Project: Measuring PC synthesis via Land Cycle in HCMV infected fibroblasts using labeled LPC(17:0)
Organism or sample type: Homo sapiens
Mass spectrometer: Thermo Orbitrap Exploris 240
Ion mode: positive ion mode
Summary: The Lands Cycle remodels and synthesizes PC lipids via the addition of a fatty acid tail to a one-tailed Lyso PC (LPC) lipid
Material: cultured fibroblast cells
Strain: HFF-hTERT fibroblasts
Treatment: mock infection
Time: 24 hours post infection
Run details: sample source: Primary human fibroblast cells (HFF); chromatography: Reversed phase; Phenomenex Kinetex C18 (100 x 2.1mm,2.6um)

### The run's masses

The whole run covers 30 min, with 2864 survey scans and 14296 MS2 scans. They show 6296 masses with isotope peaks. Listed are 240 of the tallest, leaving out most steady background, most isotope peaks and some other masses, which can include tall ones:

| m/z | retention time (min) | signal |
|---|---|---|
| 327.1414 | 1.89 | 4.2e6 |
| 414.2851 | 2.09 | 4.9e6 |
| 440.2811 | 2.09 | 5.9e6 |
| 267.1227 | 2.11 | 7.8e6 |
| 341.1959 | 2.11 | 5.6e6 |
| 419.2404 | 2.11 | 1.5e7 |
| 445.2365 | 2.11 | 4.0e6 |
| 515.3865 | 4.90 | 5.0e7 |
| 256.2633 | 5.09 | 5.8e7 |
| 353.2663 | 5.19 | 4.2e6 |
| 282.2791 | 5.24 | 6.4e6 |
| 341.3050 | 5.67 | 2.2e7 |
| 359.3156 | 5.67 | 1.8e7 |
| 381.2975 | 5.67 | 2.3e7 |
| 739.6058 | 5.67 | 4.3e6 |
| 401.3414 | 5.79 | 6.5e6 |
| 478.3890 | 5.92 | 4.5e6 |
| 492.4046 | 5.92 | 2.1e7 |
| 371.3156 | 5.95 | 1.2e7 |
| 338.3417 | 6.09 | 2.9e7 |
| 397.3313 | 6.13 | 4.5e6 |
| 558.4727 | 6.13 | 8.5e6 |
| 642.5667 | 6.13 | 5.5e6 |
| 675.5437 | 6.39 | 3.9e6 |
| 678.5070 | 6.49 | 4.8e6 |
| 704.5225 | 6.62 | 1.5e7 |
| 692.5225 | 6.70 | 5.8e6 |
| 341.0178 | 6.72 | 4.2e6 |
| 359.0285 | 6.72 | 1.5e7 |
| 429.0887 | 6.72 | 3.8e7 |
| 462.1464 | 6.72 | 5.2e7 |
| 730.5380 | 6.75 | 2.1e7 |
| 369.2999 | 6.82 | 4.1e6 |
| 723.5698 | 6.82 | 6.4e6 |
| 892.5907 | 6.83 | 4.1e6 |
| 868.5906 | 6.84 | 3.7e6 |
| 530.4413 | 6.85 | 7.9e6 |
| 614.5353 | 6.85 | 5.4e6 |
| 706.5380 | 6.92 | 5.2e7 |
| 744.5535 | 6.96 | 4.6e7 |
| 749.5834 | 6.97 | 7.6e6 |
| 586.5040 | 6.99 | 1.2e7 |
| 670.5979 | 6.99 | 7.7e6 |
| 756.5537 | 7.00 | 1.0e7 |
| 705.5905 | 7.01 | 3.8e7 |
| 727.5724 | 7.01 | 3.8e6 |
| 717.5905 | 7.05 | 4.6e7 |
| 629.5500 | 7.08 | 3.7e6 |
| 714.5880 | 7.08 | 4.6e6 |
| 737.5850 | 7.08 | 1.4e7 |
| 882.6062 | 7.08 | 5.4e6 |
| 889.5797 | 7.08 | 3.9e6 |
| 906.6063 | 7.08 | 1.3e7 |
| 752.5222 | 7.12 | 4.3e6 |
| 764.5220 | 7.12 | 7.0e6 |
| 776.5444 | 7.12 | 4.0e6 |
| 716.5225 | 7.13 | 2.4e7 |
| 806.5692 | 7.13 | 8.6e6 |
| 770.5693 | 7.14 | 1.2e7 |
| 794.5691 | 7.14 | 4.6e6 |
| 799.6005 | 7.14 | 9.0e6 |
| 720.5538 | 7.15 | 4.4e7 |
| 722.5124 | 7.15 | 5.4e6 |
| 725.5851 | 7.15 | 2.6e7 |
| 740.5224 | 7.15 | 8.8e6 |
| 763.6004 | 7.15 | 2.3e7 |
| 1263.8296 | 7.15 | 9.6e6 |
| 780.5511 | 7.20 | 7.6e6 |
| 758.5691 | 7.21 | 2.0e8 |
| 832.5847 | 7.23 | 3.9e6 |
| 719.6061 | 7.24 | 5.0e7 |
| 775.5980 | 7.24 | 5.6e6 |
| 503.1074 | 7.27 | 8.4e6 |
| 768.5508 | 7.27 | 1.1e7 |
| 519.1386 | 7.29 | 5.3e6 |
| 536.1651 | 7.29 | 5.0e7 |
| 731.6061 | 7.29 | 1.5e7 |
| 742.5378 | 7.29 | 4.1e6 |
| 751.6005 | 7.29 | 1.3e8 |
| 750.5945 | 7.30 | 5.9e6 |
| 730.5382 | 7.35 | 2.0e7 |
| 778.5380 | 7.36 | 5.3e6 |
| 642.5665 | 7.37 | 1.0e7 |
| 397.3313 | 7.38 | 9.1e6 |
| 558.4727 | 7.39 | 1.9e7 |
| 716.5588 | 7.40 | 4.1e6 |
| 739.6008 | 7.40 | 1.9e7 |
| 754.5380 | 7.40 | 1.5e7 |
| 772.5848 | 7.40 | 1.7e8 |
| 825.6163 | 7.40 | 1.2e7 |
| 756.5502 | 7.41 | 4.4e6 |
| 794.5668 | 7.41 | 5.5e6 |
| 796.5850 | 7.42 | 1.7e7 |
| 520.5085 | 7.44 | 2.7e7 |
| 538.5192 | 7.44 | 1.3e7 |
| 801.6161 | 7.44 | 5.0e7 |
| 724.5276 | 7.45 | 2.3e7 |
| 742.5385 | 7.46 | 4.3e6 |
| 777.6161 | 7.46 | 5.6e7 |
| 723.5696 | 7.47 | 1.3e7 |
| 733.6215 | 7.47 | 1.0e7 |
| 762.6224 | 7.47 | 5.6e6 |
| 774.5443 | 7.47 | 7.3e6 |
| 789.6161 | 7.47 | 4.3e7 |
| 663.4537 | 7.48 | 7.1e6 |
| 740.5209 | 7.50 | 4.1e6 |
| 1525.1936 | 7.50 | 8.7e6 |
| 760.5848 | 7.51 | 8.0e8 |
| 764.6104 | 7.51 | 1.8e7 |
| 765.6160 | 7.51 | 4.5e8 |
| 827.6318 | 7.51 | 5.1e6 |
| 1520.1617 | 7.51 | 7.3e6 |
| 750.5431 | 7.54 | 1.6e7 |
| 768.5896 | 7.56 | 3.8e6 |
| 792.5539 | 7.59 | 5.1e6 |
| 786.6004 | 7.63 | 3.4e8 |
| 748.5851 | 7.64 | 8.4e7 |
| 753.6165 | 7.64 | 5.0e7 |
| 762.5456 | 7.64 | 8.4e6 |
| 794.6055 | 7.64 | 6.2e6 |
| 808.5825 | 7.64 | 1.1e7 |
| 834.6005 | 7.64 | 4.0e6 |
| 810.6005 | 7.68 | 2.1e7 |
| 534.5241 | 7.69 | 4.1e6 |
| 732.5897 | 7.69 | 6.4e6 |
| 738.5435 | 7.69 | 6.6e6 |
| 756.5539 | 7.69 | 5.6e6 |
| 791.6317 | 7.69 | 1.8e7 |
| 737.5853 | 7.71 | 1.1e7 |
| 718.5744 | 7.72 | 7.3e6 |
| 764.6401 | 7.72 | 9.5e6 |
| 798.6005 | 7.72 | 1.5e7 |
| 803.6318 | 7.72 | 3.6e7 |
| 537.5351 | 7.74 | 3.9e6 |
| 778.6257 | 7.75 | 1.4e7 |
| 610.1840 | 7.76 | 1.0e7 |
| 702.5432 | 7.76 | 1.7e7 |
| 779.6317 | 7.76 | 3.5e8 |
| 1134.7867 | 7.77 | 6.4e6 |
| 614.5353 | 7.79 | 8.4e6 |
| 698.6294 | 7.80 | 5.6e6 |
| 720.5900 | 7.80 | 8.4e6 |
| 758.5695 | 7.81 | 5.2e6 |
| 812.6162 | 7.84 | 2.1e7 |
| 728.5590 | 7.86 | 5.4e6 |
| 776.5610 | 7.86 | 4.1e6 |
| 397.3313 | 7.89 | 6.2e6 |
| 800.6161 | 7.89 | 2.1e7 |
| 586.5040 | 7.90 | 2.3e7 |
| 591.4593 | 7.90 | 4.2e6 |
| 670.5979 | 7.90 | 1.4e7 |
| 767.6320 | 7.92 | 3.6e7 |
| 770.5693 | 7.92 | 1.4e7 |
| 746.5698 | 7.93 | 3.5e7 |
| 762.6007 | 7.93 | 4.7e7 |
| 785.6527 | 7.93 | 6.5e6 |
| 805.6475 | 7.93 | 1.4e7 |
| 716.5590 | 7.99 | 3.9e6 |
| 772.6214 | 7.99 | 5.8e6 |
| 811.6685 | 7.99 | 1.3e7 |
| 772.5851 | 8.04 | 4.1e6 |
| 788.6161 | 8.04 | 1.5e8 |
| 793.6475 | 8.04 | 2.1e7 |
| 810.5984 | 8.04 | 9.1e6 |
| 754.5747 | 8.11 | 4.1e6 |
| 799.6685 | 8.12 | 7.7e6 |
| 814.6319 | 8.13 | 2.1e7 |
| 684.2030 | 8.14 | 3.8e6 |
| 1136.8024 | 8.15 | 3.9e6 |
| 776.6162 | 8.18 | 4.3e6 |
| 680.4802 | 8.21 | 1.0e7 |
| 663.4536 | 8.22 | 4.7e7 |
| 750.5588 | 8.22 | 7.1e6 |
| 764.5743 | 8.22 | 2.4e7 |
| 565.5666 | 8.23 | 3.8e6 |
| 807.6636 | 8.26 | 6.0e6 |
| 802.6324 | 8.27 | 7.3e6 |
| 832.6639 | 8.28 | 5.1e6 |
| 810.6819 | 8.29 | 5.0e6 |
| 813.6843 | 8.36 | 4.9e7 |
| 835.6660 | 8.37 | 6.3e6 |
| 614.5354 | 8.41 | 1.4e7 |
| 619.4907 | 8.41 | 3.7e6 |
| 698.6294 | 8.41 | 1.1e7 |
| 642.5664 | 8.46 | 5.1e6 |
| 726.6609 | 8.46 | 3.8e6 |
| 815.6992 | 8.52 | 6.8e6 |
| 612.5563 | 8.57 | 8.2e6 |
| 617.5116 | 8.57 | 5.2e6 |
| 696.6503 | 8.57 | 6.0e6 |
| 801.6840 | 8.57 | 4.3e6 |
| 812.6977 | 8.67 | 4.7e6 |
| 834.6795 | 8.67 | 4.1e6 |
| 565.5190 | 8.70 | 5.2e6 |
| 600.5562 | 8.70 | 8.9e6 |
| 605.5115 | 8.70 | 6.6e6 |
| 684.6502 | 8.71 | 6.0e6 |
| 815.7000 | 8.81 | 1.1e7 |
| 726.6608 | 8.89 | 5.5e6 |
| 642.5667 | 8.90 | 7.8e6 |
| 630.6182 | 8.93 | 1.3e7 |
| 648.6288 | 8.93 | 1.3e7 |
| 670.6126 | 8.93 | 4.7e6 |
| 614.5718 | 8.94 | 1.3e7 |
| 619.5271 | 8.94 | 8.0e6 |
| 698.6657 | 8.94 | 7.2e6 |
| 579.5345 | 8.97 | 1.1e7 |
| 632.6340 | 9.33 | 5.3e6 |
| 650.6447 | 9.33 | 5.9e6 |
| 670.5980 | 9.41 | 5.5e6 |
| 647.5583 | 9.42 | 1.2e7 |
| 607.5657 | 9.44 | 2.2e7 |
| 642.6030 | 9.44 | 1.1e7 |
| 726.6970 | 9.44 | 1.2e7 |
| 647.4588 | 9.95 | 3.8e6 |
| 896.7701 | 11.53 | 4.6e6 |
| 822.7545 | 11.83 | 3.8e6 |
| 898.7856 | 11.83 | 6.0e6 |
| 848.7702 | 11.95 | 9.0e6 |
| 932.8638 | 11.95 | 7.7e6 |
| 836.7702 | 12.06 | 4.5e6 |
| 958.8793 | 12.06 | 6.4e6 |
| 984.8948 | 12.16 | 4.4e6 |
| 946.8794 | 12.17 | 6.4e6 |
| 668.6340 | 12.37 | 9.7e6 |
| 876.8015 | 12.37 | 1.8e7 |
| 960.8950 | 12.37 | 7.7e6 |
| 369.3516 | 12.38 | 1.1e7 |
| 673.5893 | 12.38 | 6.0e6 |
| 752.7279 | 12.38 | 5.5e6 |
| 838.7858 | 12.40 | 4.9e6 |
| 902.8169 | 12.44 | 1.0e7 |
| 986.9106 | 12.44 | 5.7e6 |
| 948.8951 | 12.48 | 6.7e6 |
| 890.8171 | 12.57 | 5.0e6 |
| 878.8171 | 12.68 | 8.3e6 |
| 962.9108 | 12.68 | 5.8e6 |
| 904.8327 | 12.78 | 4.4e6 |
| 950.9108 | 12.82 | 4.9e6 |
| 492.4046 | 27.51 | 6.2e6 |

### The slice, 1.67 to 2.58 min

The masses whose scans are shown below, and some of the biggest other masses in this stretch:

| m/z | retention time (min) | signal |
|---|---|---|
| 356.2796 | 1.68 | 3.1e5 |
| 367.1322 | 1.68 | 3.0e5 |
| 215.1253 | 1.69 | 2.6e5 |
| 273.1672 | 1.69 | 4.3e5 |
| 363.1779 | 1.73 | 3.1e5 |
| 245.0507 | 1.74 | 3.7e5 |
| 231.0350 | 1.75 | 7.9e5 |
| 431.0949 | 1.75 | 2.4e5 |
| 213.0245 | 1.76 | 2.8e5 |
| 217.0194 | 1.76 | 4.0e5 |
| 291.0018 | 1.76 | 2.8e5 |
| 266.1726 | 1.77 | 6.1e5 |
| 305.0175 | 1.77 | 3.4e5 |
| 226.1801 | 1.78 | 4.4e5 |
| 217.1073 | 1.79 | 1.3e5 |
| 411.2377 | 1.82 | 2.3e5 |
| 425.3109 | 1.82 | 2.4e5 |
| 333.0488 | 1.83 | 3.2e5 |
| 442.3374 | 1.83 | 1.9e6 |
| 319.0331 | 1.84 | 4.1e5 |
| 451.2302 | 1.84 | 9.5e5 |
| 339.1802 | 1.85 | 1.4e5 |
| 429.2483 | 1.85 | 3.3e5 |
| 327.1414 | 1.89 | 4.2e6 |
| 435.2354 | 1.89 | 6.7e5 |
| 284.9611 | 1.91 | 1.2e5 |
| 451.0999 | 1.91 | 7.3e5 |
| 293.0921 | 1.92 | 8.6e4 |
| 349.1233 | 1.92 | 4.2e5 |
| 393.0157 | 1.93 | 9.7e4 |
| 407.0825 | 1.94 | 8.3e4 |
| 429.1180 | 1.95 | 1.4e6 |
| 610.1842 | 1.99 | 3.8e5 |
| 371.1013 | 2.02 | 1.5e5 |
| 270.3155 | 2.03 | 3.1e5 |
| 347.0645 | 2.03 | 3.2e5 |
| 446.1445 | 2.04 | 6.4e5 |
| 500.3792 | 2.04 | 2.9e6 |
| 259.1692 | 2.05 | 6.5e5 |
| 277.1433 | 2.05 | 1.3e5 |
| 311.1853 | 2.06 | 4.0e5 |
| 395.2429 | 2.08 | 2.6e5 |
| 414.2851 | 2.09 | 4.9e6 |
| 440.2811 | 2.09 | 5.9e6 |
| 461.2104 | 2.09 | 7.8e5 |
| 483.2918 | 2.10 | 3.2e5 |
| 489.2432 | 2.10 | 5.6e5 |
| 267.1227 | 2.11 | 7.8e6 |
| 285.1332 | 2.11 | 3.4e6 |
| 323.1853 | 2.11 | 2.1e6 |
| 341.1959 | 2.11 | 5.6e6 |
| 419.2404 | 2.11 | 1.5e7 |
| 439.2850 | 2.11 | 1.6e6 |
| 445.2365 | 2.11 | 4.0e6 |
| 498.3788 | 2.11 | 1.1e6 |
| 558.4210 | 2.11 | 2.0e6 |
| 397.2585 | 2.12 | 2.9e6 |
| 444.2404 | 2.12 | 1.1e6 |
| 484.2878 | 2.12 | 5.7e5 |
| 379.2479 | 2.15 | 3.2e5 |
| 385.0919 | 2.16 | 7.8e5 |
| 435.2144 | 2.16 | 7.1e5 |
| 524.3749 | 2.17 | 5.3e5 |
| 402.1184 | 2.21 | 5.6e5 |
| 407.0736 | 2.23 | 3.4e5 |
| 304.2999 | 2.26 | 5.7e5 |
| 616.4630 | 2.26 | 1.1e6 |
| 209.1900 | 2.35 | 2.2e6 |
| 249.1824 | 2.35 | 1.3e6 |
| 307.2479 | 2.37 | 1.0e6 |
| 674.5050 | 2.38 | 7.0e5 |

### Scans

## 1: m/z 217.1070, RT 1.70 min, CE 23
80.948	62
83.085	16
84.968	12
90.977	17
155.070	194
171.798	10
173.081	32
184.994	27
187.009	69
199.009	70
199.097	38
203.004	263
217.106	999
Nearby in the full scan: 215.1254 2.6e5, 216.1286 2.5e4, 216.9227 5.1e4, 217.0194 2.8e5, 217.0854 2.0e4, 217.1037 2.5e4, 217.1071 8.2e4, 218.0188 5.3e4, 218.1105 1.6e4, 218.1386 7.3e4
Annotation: Ion formula probably C10H17O5+. This spectrum alone may not be enough to confirm it. The spectrum may be mixed.

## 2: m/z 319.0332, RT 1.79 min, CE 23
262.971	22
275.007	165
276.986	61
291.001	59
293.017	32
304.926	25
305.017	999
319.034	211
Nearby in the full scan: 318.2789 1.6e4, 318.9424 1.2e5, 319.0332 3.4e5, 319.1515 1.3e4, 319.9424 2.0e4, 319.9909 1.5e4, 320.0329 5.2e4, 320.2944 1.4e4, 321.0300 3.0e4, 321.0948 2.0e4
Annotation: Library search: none. Formula candidates: C8H15O11S+, score 0.75. If C8H15O11S+: assigned ions: 305.017 C7H13O11S+, 291.001 C6H11O11S+, 276.986 C5H9O11S+, 275.007 C6H11O10S+.

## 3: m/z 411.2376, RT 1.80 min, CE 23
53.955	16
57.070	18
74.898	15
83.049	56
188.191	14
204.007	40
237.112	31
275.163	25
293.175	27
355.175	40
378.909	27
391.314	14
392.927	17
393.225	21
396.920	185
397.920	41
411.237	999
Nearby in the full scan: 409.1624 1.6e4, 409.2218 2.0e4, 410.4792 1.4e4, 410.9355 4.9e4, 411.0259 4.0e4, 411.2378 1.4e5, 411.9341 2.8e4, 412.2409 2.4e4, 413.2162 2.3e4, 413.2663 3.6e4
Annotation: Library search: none. No formula scored well. Mass differences fit C4H8 to 355.175.

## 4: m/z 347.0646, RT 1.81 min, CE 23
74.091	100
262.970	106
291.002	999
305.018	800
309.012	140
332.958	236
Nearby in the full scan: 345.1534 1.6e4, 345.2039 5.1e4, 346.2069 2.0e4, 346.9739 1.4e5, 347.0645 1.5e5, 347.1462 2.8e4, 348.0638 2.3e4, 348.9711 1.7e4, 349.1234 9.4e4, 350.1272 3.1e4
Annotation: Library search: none. Formula candidates: C18H20BrO2+, score 0.11. Mass differences fit C3H6 to 305.018, C4H8 to 291.002. The spectrum may be mixed.

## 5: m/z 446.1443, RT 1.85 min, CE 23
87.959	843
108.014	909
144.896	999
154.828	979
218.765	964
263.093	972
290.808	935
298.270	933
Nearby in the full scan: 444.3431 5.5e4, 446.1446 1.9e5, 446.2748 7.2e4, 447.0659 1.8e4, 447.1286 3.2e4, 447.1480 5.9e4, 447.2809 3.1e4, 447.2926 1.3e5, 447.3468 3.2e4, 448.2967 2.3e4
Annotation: Ion formula probably C22H24NO9+. This ion alone may not settle the call. Some main peaks are unassigned, so the spectrum may be mixed.

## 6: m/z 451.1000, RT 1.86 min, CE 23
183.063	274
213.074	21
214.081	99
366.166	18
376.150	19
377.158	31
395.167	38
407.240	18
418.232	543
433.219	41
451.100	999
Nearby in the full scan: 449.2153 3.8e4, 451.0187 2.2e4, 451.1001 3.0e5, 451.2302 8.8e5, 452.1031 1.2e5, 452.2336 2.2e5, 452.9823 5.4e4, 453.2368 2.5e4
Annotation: Ion formula probably C22H20NaO9+. This ion alone may not settle the call. The spectrum may be mixed.

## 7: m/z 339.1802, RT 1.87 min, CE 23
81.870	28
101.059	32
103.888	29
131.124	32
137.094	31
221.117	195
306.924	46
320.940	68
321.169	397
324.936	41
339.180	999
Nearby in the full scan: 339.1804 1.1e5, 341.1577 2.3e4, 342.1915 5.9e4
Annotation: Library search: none. Formula candidates: C18H27O6+, score 0.94. The first would be C18H26O6 as [M+H]+. If C18H27O6+: assigned product ions: 321.169 C18H25O5+, 221.117 C13H17O3+, 101.059 C5H9O2+. Mass differences fit H2O to 321.169.

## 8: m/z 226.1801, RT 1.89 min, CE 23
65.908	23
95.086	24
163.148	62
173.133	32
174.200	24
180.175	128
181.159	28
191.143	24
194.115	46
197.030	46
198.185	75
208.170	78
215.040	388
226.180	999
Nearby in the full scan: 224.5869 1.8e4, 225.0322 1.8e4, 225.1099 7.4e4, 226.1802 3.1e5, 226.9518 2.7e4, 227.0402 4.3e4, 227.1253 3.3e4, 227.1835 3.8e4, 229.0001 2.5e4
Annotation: Ion formula C13H24NO2+; adduct and structure open. A better scan would help confirm this.

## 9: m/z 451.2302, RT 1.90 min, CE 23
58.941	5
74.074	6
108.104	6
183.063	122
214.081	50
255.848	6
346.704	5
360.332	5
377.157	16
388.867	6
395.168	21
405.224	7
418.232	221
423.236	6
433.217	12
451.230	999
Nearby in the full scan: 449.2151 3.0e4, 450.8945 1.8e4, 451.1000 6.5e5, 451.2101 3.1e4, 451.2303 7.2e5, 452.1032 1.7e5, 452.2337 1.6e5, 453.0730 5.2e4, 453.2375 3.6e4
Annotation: Ion formula probably C22H36NaO8+.

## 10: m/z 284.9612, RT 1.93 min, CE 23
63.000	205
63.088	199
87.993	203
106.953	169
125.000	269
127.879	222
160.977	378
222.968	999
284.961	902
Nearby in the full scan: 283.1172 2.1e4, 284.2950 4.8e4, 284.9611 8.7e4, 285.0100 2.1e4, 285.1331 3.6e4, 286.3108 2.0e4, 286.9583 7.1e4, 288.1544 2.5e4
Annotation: [M+H]+ of C6H12Cl3O4P; best candidate, uncertain: Tris(2-chloroethyl) phosphate, O=P(OCCCl)(OCCCl)OCCCl. (p = 0.66) Class: Organic phosphoric acids and derivatives. The spectrum may be mixed.
Chance of each structure for C6H12Cl3O4P [M+H]+: Tris(2-chloroethyl) phosphate, O=P(OCCCl)(OCCCl)OCCCl (66%); none of these (34%)

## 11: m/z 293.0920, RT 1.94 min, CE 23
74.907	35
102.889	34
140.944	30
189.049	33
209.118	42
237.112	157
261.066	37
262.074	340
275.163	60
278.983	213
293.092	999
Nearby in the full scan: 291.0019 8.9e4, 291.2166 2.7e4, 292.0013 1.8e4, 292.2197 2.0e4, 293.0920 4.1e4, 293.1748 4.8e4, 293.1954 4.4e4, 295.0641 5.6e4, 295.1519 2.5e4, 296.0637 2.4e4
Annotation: Ion formula C17H13N2O3+; adduct and structure open. A better scan would help confirm this. The spectrum may be mixed.

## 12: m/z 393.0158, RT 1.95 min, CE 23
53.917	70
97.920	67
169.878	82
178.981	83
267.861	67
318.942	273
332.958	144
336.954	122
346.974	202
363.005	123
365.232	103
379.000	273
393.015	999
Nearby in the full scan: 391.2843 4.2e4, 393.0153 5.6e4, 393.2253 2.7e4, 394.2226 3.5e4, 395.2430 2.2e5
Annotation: Likely inorganic or metal-containing ion. (p = 0.80)

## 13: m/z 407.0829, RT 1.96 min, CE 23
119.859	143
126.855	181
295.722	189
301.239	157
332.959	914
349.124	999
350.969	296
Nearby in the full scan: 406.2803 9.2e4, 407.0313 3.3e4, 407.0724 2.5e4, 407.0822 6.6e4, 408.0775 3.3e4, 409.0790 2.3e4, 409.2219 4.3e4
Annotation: Likely inorganic or metal-containing ion. (p = 0.65)

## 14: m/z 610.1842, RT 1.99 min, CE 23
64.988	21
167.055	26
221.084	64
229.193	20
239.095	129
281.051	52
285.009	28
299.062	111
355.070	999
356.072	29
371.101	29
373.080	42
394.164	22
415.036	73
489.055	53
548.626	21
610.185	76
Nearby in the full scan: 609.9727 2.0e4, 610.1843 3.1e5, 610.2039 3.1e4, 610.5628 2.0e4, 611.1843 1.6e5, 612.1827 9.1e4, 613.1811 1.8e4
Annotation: Likely siloxane background ion. (p = 0.95)

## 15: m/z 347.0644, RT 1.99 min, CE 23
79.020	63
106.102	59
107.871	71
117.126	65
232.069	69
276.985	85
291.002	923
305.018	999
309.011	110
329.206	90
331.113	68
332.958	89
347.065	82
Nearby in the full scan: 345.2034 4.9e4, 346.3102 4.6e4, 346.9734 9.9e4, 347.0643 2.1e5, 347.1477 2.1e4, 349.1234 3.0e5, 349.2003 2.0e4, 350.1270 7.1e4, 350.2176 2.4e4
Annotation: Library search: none. No formula scored well. Mass differences fit C3H6 to 305.018, C4H8 to 291.002.

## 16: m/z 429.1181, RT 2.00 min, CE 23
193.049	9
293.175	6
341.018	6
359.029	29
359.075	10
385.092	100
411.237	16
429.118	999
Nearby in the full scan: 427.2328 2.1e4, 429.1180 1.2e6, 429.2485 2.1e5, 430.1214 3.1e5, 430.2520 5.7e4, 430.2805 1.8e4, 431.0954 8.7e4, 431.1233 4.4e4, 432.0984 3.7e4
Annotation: Likely siloxane background ion. A better scan would help confirm this. (p = 0.93)

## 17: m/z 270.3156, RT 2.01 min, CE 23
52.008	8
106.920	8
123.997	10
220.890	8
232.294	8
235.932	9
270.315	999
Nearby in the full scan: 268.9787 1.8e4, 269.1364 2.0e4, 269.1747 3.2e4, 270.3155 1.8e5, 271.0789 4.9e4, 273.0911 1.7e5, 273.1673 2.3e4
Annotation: Ion formula probably C18H40N+.

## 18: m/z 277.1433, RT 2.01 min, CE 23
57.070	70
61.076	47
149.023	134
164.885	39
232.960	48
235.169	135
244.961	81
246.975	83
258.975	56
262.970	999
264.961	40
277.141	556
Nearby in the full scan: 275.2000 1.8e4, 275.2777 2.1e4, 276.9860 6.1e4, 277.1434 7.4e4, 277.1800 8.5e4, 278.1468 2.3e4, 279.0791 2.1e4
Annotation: Ion formula probably C16H21O4+. This spectrum alone may not be enough to confirm it. The spectrum may be mixed.

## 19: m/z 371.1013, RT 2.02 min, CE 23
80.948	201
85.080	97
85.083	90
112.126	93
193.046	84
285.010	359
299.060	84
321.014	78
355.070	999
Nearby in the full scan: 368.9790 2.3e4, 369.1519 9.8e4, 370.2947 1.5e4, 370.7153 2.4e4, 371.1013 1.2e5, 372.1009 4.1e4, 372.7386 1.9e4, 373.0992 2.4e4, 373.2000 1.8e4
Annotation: Likely siloxane background ion. A better scan would help confirm this. (p = 0.93)

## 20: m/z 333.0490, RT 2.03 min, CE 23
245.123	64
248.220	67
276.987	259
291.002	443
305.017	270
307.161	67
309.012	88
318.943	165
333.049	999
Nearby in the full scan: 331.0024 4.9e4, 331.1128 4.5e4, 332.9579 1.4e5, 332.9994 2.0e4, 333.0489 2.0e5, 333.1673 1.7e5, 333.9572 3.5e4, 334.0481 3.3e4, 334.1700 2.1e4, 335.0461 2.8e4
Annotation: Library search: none. Formula candidates: C17H18BrO2+, score 0.14. Mass differences fit C2H4 to 305.017, C3H6 to 291.002, C4H8 to 276.987. The spectrum may be mixed.

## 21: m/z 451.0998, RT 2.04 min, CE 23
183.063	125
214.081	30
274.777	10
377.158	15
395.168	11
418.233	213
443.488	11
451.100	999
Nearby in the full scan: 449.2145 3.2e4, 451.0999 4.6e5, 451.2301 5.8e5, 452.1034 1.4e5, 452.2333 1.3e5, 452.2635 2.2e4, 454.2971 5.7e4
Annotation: Ion formula probably C22H20NaO9+. This ion alone may not settle the call. The spectrum may be mixed.

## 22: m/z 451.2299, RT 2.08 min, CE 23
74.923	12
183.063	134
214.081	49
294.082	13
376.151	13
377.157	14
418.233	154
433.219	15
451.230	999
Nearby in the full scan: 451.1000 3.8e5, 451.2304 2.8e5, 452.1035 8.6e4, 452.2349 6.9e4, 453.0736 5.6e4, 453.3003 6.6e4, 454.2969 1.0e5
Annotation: Ion formula probably C22H36NaO8+. (p = 0.56) The spectrum may be mixed.
Peak formulas, by exact mass: 183.063 C7H12NaO4+; 377.157 C18H26NaO7+; 433.219 C22H34NaO7+; 451.230 precursor

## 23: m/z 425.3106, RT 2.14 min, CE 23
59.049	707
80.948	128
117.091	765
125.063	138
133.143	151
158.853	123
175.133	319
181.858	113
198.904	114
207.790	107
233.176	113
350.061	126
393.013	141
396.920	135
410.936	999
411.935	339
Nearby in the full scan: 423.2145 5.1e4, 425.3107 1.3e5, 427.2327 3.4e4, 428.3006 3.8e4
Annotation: Ion formula C21H45O8+; adduct and structure open.

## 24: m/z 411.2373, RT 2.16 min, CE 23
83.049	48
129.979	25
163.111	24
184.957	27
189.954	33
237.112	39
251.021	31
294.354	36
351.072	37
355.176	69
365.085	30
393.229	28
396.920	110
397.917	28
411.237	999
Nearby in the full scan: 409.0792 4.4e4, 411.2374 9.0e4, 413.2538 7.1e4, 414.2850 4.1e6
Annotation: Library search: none. No formula scored well. Mass differences fit C4H8 to 355.176.

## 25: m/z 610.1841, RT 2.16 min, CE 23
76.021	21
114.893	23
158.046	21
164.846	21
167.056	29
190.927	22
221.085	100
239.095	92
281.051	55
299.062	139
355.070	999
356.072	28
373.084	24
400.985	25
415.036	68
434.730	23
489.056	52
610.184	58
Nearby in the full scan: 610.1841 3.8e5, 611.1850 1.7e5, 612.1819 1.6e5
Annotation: Likely siloxane background ion. (p = 0.95)

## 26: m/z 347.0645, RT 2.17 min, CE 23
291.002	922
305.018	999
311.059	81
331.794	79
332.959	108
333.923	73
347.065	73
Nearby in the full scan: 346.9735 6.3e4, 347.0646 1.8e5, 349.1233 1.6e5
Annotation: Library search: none. Formula candidates: C18H20BrO2+, score 0.16. Mass differences fit C3H6 to 305.018, C4H8 to 291.002.

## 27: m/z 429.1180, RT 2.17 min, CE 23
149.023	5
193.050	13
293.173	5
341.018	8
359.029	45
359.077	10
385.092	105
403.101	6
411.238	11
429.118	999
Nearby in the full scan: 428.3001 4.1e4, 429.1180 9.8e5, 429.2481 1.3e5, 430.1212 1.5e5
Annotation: Likely siloxane background ion. A better scan would help confirm this. (p = 0.93)

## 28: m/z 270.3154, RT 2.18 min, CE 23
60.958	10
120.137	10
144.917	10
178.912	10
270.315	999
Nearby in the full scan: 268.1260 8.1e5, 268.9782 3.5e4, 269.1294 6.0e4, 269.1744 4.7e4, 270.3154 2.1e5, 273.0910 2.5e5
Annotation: Ion formula probably C18H40N+.

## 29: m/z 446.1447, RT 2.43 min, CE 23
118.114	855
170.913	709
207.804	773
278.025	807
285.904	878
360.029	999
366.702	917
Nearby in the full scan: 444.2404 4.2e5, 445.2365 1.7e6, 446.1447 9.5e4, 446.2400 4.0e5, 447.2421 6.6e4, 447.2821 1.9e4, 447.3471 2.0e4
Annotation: Ion formula probably C22H24NO9+. This ion alone may not settle the call. The spectrum may be mixed.

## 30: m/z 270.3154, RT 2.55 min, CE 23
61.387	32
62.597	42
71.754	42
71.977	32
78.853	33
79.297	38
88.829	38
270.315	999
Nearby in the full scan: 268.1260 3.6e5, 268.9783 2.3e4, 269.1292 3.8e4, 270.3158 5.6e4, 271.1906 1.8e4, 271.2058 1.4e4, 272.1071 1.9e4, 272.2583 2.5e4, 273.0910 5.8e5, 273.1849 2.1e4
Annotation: Ion formula C18H40N+; adduct and structure open. A better scan would help confirm this.

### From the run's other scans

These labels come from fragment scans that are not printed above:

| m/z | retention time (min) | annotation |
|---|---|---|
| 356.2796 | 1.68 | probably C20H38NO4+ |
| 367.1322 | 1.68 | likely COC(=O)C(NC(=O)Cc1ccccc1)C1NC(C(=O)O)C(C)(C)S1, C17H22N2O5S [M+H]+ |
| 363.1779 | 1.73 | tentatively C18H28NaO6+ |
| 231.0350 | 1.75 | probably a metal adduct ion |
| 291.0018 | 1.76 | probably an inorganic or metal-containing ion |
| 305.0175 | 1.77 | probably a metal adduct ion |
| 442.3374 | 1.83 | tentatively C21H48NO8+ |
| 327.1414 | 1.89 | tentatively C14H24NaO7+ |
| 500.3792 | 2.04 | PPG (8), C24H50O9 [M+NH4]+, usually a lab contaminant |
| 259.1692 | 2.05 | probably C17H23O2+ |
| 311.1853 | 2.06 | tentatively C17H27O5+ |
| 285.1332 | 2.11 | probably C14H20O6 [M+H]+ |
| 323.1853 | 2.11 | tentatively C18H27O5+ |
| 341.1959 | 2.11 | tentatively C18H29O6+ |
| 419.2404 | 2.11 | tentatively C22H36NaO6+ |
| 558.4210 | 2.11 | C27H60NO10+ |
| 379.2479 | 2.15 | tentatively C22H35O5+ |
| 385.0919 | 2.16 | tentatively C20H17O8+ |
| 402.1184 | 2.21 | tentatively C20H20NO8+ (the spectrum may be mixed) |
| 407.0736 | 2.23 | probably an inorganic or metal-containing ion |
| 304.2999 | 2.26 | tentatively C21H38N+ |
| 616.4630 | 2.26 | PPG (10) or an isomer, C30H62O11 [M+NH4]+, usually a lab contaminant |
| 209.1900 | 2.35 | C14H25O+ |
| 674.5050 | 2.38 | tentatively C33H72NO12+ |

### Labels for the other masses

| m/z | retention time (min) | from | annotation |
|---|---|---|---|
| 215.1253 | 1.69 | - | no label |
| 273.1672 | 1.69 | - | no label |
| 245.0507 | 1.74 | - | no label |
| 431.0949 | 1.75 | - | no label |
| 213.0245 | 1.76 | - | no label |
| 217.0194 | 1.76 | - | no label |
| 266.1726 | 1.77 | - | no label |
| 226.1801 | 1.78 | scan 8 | probably C13H24NO2+ |
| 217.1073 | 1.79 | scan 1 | tentatively C10H17O5+ (the spectrum may be mixed) |
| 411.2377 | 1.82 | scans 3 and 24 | no label |
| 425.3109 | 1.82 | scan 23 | probably C21H45O8+ |
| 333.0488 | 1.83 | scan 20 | no label |
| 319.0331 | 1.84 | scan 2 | no label |
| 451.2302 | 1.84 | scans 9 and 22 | tentatively C22H36NaO8+ |
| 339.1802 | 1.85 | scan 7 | no label |
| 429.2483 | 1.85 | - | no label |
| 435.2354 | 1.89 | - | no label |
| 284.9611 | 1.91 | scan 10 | tentatively Tris(2-chloroethyl) phosphate, C6H12Cl3O4P [M+H]+ (the spectrum may be mixed), usually a lab contaminant |
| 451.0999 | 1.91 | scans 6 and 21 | tentatively C22H20NaO9+ (the spectrum may be mixed) |
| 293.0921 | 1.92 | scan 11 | probably C17H13N2O3+ (the spectrum may be mixed) |
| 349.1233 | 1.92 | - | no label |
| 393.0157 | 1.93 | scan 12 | probably an inorganic or metal-containing ion |
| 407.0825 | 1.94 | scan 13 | probably an inorganic or metal-containing ion |
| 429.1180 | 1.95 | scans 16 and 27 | probably a siloxane background ion |
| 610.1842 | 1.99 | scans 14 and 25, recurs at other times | probably a siloxane background ion (perhaps background, or a peak's tail) |
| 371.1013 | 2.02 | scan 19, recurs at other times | probably a siloxane background ion (perhaps background, or a peak's tail) |
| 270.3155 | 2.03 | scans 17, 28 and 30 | tentatively C18H40N+ |
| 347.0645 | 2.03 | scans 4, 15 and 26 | no label |
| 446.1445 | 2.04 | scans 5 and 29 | tentatively C22H24NO9+ (the spectrum may be mixed) |
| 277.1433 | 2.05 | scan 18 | tentatively C16H21O4+ (the spectrum may be mixed) |
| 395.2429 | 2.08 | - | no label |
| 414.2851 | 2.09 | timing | probably [M+NH4]+ of the molecule that gives 419.2404 (tentatively C22H36O6) |
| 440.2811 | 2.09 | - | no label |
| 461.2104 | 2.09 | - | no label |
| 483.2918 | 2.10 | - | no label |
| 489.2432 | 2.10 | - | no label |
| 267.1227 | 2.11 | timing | probably [M+H-H2O]+ of the molecule that gives 285.1332 (C14H20O6) |
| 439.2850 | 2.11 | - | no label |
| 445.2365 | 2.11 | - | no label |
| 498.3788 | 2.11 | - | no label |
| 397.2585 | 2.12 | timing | probably [M+H]+ of the molecule that gives 419.2404 (tentatively C22H36O6) |
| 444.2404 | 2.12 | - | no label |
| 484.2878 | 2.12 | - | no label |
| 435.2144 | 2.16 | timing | probably [M+K]+ of the molecule that gives 419.2404 (tentatively C22H36O6) |
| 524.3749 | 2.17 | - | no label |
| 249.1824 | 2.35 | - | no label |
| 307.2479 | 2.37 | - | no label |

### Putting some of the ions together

- At 2.11 min, 2 masses probably come from one molecule, C14H20O6: 285.1332 [M+H]+ and 267.1227 [M+H-H2O]+.
- At 2.11 min, 4 masses probably come from one molecule, C22H36O6: 419.2404 [M+Na]+, 397.2585 [M+H]+, 414.2851 [M+NH4]+ and 435.2144 [M+K]+.